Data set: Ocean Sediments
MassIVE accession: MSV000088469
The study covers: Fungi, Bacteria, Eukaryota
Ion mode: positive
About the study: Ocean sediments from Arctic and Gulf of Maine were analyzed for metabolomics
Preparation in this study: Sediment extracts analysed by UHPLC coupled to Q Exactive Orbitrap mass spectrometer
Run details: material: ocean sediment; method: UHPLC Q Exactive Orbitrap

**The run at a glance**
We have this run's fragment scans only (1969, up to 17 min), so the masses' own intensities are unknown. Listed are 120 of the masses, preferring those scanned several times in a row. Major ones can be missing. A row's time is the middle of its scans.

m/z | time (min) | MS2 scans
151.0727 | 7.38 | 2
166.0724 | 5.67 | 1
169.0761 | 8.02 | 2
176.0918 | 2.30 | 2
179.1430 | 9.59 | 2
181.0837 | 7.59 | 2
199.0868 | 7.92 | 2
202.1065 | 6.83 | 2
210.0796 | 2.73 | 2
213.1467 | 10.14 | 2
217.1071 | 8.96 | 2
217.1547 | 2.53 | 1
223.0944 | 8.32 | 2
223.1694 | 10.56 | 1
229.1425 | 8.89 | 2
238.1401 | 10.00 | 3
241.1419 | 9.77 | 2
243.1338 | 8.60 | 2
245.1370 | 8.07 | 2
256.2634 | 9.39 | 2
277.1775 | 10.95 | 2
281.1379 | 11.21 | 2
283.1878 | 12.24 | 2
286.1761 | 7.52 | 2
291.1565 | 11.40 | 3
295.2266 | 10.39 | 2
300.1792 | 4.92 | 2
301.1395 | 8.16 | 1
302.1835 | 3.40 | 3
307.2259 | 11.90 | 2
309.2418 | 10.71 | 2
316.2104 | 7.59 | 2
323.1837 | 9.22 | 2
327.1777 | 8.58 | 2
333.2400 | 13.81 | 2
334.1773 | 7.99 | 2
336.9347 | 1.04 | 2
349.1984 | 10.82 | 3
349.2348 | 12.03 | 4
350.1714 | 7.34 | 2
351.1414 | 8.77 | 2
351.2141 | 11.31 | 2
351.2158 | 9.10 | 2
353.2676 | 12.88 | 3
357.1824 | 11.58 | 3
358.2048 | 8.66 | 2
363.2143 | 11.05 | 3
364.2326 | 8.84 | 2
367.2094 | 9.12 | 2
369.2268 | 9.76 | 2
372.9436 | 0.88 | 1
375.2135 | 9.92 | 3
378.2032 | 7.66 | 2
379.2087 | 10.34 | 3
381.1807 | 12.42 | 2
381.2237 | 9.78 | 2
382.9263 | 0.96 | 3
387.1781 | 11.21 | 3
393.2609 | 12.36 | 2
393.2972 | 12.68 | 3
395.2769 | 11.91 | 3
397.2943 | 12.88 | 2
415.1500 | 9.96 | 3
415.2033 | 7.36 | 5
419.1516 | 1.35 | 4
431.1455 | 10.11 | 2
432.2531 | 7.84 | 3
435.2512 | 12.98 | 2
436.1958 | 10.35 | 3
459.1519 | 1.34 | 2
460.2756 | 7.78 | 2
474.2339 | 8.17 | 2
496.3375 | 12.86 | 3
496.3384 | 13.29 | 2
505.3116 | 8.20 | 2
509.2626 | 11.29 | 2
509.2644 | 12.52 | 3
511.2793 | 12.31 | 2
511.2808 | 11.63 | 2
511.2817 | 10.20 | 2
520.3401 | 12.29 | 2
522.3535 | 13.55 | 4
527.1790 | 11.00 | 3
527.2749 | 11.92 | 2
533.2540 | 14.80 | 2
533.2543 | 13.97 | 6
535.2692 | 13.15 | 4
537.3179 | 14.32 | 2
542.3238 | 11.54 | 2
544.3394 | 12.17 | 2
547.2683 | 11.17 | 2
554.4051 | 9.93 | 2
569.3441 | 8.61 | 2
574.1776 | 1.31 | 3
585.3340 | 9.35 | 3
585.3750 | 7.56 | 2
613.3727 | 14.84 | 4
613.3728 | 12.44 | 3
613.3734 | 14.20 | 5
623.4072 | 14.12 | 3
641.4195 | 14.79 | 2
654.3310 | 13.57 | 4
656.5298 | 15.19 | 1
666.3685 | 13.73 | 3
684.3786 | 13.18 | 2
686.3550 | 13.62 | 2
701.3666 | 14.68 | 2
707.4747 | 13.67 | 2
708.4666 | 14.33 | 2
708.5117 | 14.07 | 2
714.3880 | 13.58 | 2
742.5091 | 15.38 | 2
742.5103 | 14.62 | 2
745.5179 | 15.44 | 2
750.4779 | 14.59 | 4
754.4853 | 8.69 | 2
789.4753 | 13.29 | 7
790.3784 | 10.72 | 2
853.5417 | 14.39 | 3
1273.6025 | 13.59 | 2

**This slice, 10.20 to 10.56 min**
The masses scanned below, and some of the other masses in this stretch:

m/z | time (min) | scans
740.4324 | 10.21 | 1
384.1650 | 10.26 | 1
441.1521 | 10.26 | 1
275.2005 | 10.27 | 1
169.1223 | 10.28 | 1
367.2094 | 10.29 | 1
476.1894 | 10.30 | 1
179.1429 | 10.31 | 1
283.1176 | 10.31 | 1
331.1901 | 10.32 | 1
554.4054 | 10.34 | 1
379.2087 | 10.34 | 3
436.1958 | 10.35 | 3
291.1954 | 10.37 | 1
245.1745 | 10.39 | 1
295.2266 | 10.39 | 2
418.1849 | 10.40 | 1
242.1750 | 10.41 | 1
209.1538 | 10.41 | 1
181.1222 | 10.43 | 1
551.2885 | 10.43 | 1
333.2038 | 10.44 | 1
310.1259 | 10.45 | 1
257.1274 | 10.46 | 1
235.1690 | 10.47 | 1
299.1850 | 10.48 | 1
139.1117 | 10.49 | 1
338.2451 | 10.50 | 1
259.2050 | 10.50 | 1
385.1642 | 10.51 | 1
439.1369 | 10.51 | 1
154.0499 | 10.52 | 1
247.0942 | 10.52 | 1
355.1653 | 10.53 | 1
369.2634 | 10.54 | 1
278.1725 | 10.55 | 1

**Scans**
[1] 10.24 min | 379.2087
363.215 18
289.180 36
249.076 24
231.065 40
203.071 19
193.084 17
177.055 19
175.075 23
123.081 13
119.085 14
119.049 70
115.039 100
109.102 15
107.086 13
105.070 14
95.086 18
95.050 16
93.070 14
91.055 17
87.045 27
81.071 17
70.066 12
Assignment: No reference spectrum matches. Formula: undetermined. Small ions: 123.081 C8H11O+, 119.085 C9H11+, 115.039 C5H7O3+, 109.102 C8H13+, 107.086 C8H11+, 105.070 C8H9+, 95.086 C7H11+, 93.070 C7H9+, 91.055 C7H7+, 87.045 C4H7O2+, 81.071 C6H9+. Commonly read as 91.055 (benzyl or tropylium), though other structures fit.

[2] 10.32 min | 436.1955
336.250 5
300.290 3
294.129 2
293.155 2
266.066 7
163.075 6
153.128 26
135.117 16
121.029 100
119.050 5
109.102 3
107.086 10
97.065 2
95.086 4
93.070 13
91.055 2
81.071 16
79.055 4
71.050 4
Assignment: Ion formula C22H30NO8+; adduct and structure open.
Assigned peaks: 79.055 C6H7+ | 81.071 C6H9+ | 93.070 C7H9+ | 107.086 C8H11+ | 119.050 C8H7O+ | 121.029 C7H5O2+ | 135.117 C10H15+ | 153.128 C10H17O+ | 163.075 C10H11O2+ | 266.066 C12H12NO6+ (C10H18O2 lost)

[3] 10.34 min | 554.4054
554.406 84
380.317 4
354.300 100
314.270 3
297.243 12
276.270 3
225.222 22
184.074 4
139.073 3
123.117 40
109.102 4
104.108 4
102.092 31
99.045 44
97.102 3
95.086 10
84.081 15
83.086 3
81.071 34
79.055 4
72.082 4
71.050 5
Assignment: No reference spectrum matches. Tentative formulas, best first: C31H56NO7+, score 0.85. Assuming C31H56NO7+: fragment formulas: 380.317 C23H42NO3+, 354.300 C21H40NO3+, 297.243 C18H33O3+, 225.222 C15H29O+, 123.117 C9H15+, 109.102 C8H13+, 104.108 C5H14NO+, 102.092 C5H12NO+, 99.045 C5H7O2+, 95.086 C7H11+, 84.081 C5H10N+, 81.071 C6H9+, 79.055 C6H7+, 72.082 C4H10N+, 71.050 C4H7O+.

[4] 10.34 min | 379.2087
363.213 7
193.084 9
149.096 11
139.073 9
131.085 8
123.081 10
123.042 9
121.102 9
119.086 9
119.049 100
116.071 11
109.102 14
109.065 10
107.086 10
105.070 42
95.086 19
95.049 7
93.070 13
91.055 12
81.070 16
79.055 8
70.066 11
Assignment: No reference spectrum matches. Formula: undetermined. Small ions: 149.096 C10H13O+, 131.085 C10H11+, 123.081 C8H11O+, 121.102 C9H13+, 119.086 C9H11+, 116.071 C5H10NO2+, 109.102 C8H13+, 109.065 C7H9O+, 107.086 C8H11+, 105.070 C8H9+, 95.086 C7H11+, 95.049 C6H7O+, 93.070 C7H9+, 91.055 C7H7+, 81.070 C6H9+.

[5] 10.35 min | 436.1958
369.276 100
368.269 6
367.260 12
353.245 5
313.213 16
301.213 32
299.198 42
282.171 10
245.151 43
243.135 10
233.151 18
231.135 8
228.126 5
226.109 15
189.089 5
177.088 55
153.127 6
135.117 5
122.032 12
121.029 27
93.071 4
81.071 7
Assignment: Ion formula C22H30NO8+; adduct and structure open. This scan alone may not settle the call. Much of the strong signal is not assigned to this ion.

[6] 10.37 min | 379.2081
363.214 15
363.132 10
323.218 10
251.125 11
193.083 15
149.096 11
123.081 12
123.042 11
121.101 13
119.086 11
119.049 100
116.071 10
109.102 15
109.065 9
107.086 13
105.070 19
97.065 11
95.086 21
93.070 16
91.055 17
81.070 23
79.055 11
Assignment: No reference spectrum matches. Tentative formulas, best first: C17H35N2O3S2+, score 0.25. Small ions: 149.096 C10H13O+, 123.081 C8H11O+, 121.101 C9H13+, 119.086 C9H11+, 116.071 C5H10NO2+, 109.102 C8H13+, 109.065 C7H9O+, 107.086 C8H11+, 105.070 C8H9+, 97.065 C6H9O+, 95.086 C7H11+, 93.070 C7H9+, 91.055 C7H7+, 81.070 C6H9+, 79.055 C6H7+. Commonly read as 91.055 (benzyl or tropylium), though other structures fit.

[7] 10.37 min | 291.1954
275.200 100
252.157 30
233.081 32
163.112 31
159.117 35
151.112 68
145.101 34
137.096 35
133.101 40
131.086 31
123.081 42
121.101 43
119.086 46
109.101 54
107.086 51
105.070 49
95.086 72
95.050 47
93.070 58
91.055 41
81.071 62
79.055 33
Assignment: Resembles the [M+H-2H2O]+ spectrum of FA 18:2;O3 (m/z 293.2111); the precursor differs by -H2. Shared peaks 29, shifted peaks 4. That gives C18H27O3+. The link is tentative.
Assigned peaks: 79.055 C6H7+ | 81.071 C6H9+ | 91.055 C7H7+ | 93.070 C7H9+ (C11H18O3 lost) | 95.050 C6H7O+ (C12H20O2 lost) | 95.086 C7H11+ (C11H16O3 lost) | 105.070 C8H9+ (C10H18O3 lost) | 107.086 C8H11+ (C10H16O3 lost) | 109.101 C8H13+ (C10H14O3 lost) | 119.086 C9H11+ (C9H16O3 lost) | 121.101 C9H13+ (C9H14O3 lost) | 123.081 C8H11O+ (C10H16O2 lost) | 131.086 C10H11+ (C8H16O3 lost) | 133.101 C10H13+ (C8H14O3 lost) | 137.096 C9H13O+ (C9H14O2 lost) | 145.101 C11H13+ (C7H14O3 lost) | 151.112 C10H15O+ (C8H12O2 lost) | 159.117 C12H15+ (C6H12O3 lost) | 163.112 C11H15O+ (C7H12O2 lost)

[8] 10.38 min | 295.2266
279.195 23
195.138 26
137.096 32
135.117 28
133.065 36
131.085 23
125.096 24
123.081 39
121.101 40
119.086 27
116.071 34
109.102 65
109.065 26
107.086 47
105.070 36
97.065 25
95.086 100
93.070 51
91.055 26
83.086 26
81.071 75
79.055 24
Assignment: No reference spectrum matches. Formula: undetermined. Small ions: 137.096 C9H13O+, 135.117 C10H15+, 125.096 C8H13O+, 123.081 C8H11O+, 121.101 C9H13+, 119.086 C9H11+, 109.102 C8H13+, 109.065 C7H9O+, 107.086 C8H11+, 105.070 C8H9+, 97.065 C6H9O+, 95.086 C7H11+, 93.070 C7H9+, 91.055 C7H7+, 83.086 C6H11+, 81.071 C6H9+, 79.055 C6H7+. Commonly read as 91.055 (benzyl or tropylium), though other structures fit.

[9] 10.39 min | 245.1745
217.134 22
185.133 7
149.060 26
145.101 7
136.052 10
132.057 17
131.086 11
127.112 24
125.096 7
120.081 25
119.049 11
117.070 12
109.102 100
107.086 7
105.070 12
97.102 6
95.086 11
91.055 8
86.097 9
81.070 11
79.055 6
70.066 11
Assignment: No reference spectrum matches. Formula: undetermined. Small ions: 127.112 C8H15O+, 125.096 C8H13O+, 120.081 C8H10N+, 109.102 C8H13+, 97.102 C7H13+, 95.086 C7H11+, 86.097 C5H12N+, 81.070 C6H9+. Commonly read as 120.081 (phenylalanine immonium), though other structures fit.

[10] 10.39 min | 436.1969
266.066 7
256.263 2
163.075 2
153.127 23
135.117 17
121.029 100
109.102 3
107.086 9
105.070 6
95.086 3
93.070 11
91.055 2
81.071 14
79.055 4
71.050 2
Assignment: Ion formula C22H30NO8+; adduct and structure open.
Assigned peaks: 81.071 C6H9+ | 93.070 C7H9+ | 105.070 C8H9+ | 107.086 C8H11+ | 121.029 C7H5O2+ | 135.117 C10H15+ | 153.127 C10H17O+ | 266.066 C12H12NO6+ (C10H18O2 lost)

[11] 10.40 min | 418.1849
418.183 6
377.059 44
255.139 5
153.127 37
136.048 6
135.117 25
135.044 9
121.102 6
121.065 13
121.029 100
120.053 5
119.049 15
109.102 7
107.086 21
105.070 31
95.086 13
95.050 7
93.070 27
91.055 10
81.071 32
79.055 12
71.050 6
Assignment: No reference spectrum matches. Formula: undetermined. Small ions: 153.127 C10H17O+, 135.117 C10H15+, 121.102 C9H13+, 121.065 C8H9O+, 109.102 C8H13+, 107.086 C8H11+, 105.070 C8H9+, 95.086 C7H11+, 93.070 C7H9+, 91.055 C7H7+, 81.071 C6H9+, 79.055 C6H7+.

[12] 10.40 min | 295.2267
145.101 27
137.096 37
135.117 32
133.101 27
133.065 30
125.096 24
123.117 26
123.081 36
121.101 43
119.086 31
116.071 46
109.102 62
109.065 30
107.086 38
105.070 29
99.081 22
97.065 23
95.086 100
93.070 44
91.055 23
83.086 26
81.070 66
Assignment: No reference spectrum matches. Formula: undetermined. Small ions: 137.096 C9H13O+, 135.117 C10H15+, 133.101 C10H13+, 125.096 C8H13O+, 123.117 C9H15+, 123.081 C8H11O+, 121.101 C9H13+, 119.086 C9H11+, 109.102 C8H13+, 109.065 C7H9O+, 107.086 C8H11+, 105.070 C8H9+, 99.081 C6H11O+, 97.065 C6H9O+, 95.086 C7H11+, 93.070 C7H9+, 91.055 C7H7+, 83.086 C6H11+, 81.070 C6H9+. Commonly read as 91.055 (benzyl or tropylium), though other structures fit.

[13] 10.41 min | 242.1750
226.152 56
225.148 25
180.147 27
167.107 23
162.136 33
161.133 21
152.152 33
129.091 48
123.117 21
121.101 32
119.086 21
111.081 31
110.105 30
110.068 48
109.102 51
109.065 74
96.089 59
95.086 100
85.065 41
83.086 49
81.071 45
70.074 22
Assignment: C13H24NO3+; most likely C13H20O3 as [M+NH4]+. No structure assigned.
Assigned peaks: 81.071 C6H9+ (C7H15NO3 lost) | 83.086 C6H11+ (C7H13NO3 lost) | 85.065 C5H9O+ (C8H15NO2 lost) | 95.086 C7H11+ (C6H13NO3 lost) | 109.065 C7H9O+ (C6H15NO2 lost) | 109.102 C8H13+ (C5H11NO3 lost) | 111.081 C7H11O+ (C6H13NO2 lost) | 119.086 C9H11+ | 121.101 C9H13+ (C4H11NO3 lost) | 123.117 C9H15+ (C4H9NO3 lost) | 129.091 C7H13O2+ (C6H11NO lost) | 161.133 C12H17+ | 167.107 C10H15O2+ (C3H9NO lost)

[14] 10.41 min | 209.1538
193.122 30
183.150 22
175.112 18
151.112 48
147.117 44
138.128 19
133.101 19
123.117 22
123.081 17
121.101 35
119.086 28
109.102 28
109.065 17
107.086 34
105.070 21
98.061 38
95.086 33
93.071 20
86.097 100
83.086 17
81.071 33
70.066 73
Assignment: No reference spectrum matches. Formula: undetermined. Small ions: 151.112 C10H15O+, 147.117 C11H15+, 138.128 C9H16N+, 133.101 C10H13+, 123.117 C9H15+, 123.081 C8H11O+, 121.101 C9H13+, 119.086 C9H11+, 109.102 C8H13+, 109.065 C7H9O+, 107.086 C8H11+, 105.070 C8H9+, 95.086 C7H11+, 93.071 C7H9+, 86.097 C5H12N+, 83.086 C6H11+, 81.071 C6H9+. Commonly read as 86.097 (leucine or isoleucine immonium), though other structures fit.

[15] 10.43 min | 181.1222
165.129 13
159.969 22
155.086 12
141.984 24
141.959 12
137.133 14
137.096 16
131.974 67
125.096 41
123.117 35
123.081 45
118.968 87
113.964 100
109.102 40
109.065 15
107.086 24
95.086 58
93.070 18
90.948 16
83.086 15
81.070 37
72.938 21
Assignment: Ion formula C11H17O2+; adduct and structure open.
Assigned peaks: 81.070 C6H9+ (C5H8O2 lost) | 83.086 C6H11+ (C5H6O2 lost) | 93.070 C7H9+ (C4H8O2 lost) | 95.086 C7H11+ (C4H6O2 lost) | 107.086 C8H11+ (C3H6O2 lost) | 109.065 C7H9O+ (C4H8O lost) | 109.102 C8H13+ (C3H4O2 lost) | 123.081 C8H11O+ (C3H6O lost) | 123.117 C9H15+ (C2H2O2 lost) | 125.096 C8H13O+ (C3H4O lost) | 137.096 C9H13O+ (C2H4O lost) | 137.133 C10H17+ (CO2 lost)

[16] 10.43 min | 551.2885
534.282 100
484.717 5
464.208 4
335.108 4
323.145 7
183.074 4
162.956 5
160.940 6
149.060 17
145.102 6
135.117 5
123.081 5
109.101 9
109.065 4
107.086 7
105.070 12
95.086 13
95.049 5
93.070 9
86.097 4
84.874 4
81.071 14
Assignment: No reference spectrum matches. Formula: undetermined. Small ions: 145.102 C11H13+, 109.101 C8H13+, 107.086 C8H11+, 105.070 C8H9+, 95.086 C7H11+, 95.049 C6H7O+, 93.070 C7H9+, 81.071 C6H9+.

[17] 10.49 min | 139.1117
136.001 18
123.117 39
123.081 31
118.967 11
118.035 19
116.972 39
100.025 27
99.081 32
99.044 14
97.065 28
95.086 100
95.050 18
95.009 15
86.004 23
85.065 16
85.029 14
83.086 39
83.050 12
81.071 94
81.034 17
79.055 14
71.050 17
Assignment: Ion formula C9H15O+; adduct and structure open.
Assigned peaks: 71.050 C4H7O+ (C5H8 lost) | 79.055 C6H7+ (C3H8O lost) | 81.034 C5H5O+ (C4H10 lost) | 81.071 C6H9+ (C3H6O lost) | 83.050 C5H7O+ (C4H8 lost) | 83.086 C6H11+ (C3H4O lost) | 85.065 C5H9O+ (C4H6 lost) | 95.050 C6H7O+ (C3H8 lost) | 95.086 C7H11+ (C2H4O lost) | 97.065 C6H9O+ (C3H6 lost) | 99.081 C6H11O+ (C3H4 lost) | 123.081 C8H11O+ (CH4 lost)

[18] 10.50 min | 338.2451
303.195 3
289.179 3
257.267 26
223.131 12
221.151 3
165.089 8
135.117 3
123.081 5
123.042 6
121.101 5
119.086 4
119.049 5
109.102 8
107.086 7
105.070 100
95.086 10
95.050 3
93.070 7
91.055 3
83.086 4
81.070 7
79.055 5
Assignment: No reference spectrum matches. Formula: undetermined. Small ions: 109.102 C8H13+, 107.086 C8H11+, 105.070 C8H9+, 95.086 C7H11+, 93.070 C7H9+, 81.070 C6H9+.

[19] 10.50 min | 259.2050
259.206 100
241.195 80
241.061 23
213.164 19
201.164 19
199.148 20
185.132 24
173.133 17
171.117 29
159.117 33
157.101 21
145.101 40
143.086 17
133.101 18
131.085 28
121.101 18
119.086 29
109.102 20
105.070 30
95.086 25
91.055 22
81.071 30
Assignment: Ion formula C18H27O+; adduct and structure open.
Assigned peaks: 81.071 C6H9+ (C12H18O lost) | 91.055 C7H7+ (C11H20O lost) | 95.086 C7H11+ (C11H16O lost) | 105.070 C8H9+ (C10H18O lost) | 109.102 C8H13+ (C10H14O lost) | 119.086 C9H11+ (C9H16O lost) | 121.101 C9H13+ (C9H14O lost) | 131.085 C10H11+ (C8H16O lost) | 133.101 C10H13+ (C8H14O lost) | 143.086 C11H11+ (C7H16O lost) | 145.101 C11H13+ (C7H14O lost) | 157.101 C12H13+ (C6H14O lost) | 159.117 C12H15+ (C6H12O lost) | 171.117 C13H15+ (C5H12O lost) | 173.133 C13H17+ (C5H10O lost) | 185.132 C14H17+ (C4H10O lost) | 199.148 C15H19+ (C3H8O lost) | 201.164 C15H21+ (C3H6O lost) | 213.164 C16H21+ (C2H6O lost) | 241.195 C18H25+ (H2O lost) | 259.206 precursor

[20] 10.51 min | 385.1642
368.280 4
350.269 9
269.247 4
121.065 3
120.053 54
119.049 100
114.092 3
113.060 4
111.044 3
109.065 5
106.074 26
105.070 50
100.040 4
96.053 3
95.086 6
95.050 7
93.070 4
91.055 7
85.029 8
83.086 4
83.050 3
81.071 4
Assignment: C22H25O6+; most likely C22H24O6 as [M+H]+. No structure assigned.
Assigned peaks: 81.071 C6H9+ | 85.029 C4H5O2+ | 91.055 C7H7+ | 93.070 C7H9+ | 95.050 C6H7O+ | 95.086 C7H11+ | 105.070 C8H9+ | 109.065 C7H9O+ | 119.049 C8H7O+

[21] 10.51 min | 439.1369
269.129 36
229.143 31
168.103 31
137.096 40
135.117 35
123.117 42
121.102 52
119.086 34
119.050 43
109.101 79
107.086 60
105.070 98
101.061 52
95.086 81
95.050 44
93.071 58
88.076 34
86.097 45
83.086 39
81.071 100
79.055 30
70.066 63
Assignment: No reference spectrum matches. Formula: undetermined. Small ions: 168.103 C9H14NO2+, 137.096 C9H13O+, 135.117 C10H15+, 123.117 C9H15+, 121.102 C9H13+, 119.086 C9H11+, 109.101 C8H13+, 105.070 C8H9+, 95.086 C7H11+, 88.076 C4H10NO+, 81.071 C6H9+.

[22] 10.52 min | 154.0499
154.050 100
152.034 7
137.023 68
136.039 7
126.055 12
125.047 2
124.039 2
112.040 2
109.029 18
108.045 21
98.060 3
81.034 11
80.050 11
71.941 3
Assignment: Ion formula C7H8NO3+; adduct and structure open.
Assigned peaks: 80.050 C5H6N+ (C2H2O3 lost) | 81.034 C5H5O+ (C2H3NO2 lost) | 98.060 C5H8NO+ (C2O2 lost) | 108.045 C6H6NO+ (CH2O2 lost) | 109.029 C6H5O2+ (CH3NO lost) | 126.055 C6H8NO2+ (CO lost) | 136.039 C7H6NO2+ (H2O lost) | 137.023 C7H5O3+ (NH3 lost) | 154.050 precursor

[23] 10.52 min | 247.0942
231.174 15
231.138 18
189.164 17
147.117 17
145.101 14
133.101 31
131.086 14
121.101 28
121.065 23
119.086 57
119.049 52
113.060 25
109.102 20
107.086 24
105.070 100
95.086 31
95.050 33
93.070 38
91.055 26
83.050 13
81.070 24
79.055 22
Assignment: Ion formula probably C12H16NaO4+. The call may need more than this one scan.
Assigned peaks: 79.055 C6H7+ (C6H9NaO4 lost) | 81.070 C6H9+ (C6H7NaO4 lost) | 83.050 C5H7O+ (C7H9NaO3 lost) | 91.055 C7H7+ (C5H9NaO4 lost) | 93.070 C7H9+ (C5H7NaO4 lost) | 95.050 C6H7O+ (C6H9NaO3 lost) | 95.086 C7H11+ (C5H5NaO4 lost) | 105.070 C8H9+ (C4H7NaO4 lost) | 107.086 C8H11+ (C4H5NaO4 lost) | 109.102 C8H13+ (C4H3NaO4 lost) | 113.060 C6H9O2+ (C6H7NaO2 lost) | 119.049 C8H7O+ (C4H9NaO3 lost) | 119.086 C9H11+ (C3H5NaO4 lost) | 121.065 C8H9O+ (C4H7NaO3 lost) | 121.101 C9H13+ (C3H3NaO4 lost) | 131.086 C10H11+ (C2H5NaO4 lost) | 133.101 C10H13+ (C2H3NaO4 lost) | 145.101 C11H13+ (CH3NaO4 lost)

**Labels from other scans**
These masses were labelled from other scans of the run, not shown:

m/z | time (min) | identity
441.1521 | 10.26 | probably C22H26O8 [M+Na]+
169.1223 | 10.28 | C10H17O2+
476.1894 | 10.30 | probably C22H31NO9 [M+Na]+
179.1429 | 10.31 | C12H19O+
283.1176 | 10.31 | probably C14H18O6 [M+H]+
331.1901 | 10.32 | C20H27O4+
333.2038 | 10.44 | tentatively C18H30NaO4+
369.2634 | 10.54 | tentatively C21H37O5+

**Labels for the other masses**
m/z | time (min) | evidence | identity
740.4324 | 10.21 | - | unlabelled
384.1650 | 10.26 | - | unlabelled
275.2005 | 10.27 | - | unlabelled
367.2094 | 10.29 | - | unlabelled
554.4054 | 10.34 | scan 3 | unlabelled
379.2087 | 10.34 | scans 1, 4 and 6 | unlabelled
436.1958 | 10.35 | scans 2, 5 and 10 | C22H30NO8+
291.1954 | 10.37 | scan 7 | C18H27O3+
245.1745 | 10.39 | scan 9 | unlabelled
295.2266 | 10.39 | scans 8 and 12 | unlabelled
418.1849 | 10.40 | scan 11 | unlabelled
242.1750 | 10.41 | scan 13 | probably C13H20O3 [M+NH4]+
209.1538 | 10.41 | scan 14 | unlabelled
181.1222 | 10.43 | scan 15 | C11H17O2+
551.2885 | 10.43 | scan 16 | unlabelled
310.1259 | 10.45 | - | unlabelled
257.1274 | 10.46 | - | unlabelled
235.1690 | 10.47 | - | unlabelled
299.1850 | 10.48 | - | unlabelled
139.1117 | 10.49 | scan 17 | C9H15O+
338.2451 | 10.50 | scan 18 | unlabelled
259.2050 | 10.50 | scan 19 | C18H27O+
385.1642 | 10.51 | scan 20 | probably C22H24O6 [M+H]+
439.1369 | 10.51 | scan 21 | unlabelled
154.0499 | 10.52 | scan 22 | C7H8NO3+
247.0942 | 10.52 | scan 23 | tentatively C12H16NaO4+
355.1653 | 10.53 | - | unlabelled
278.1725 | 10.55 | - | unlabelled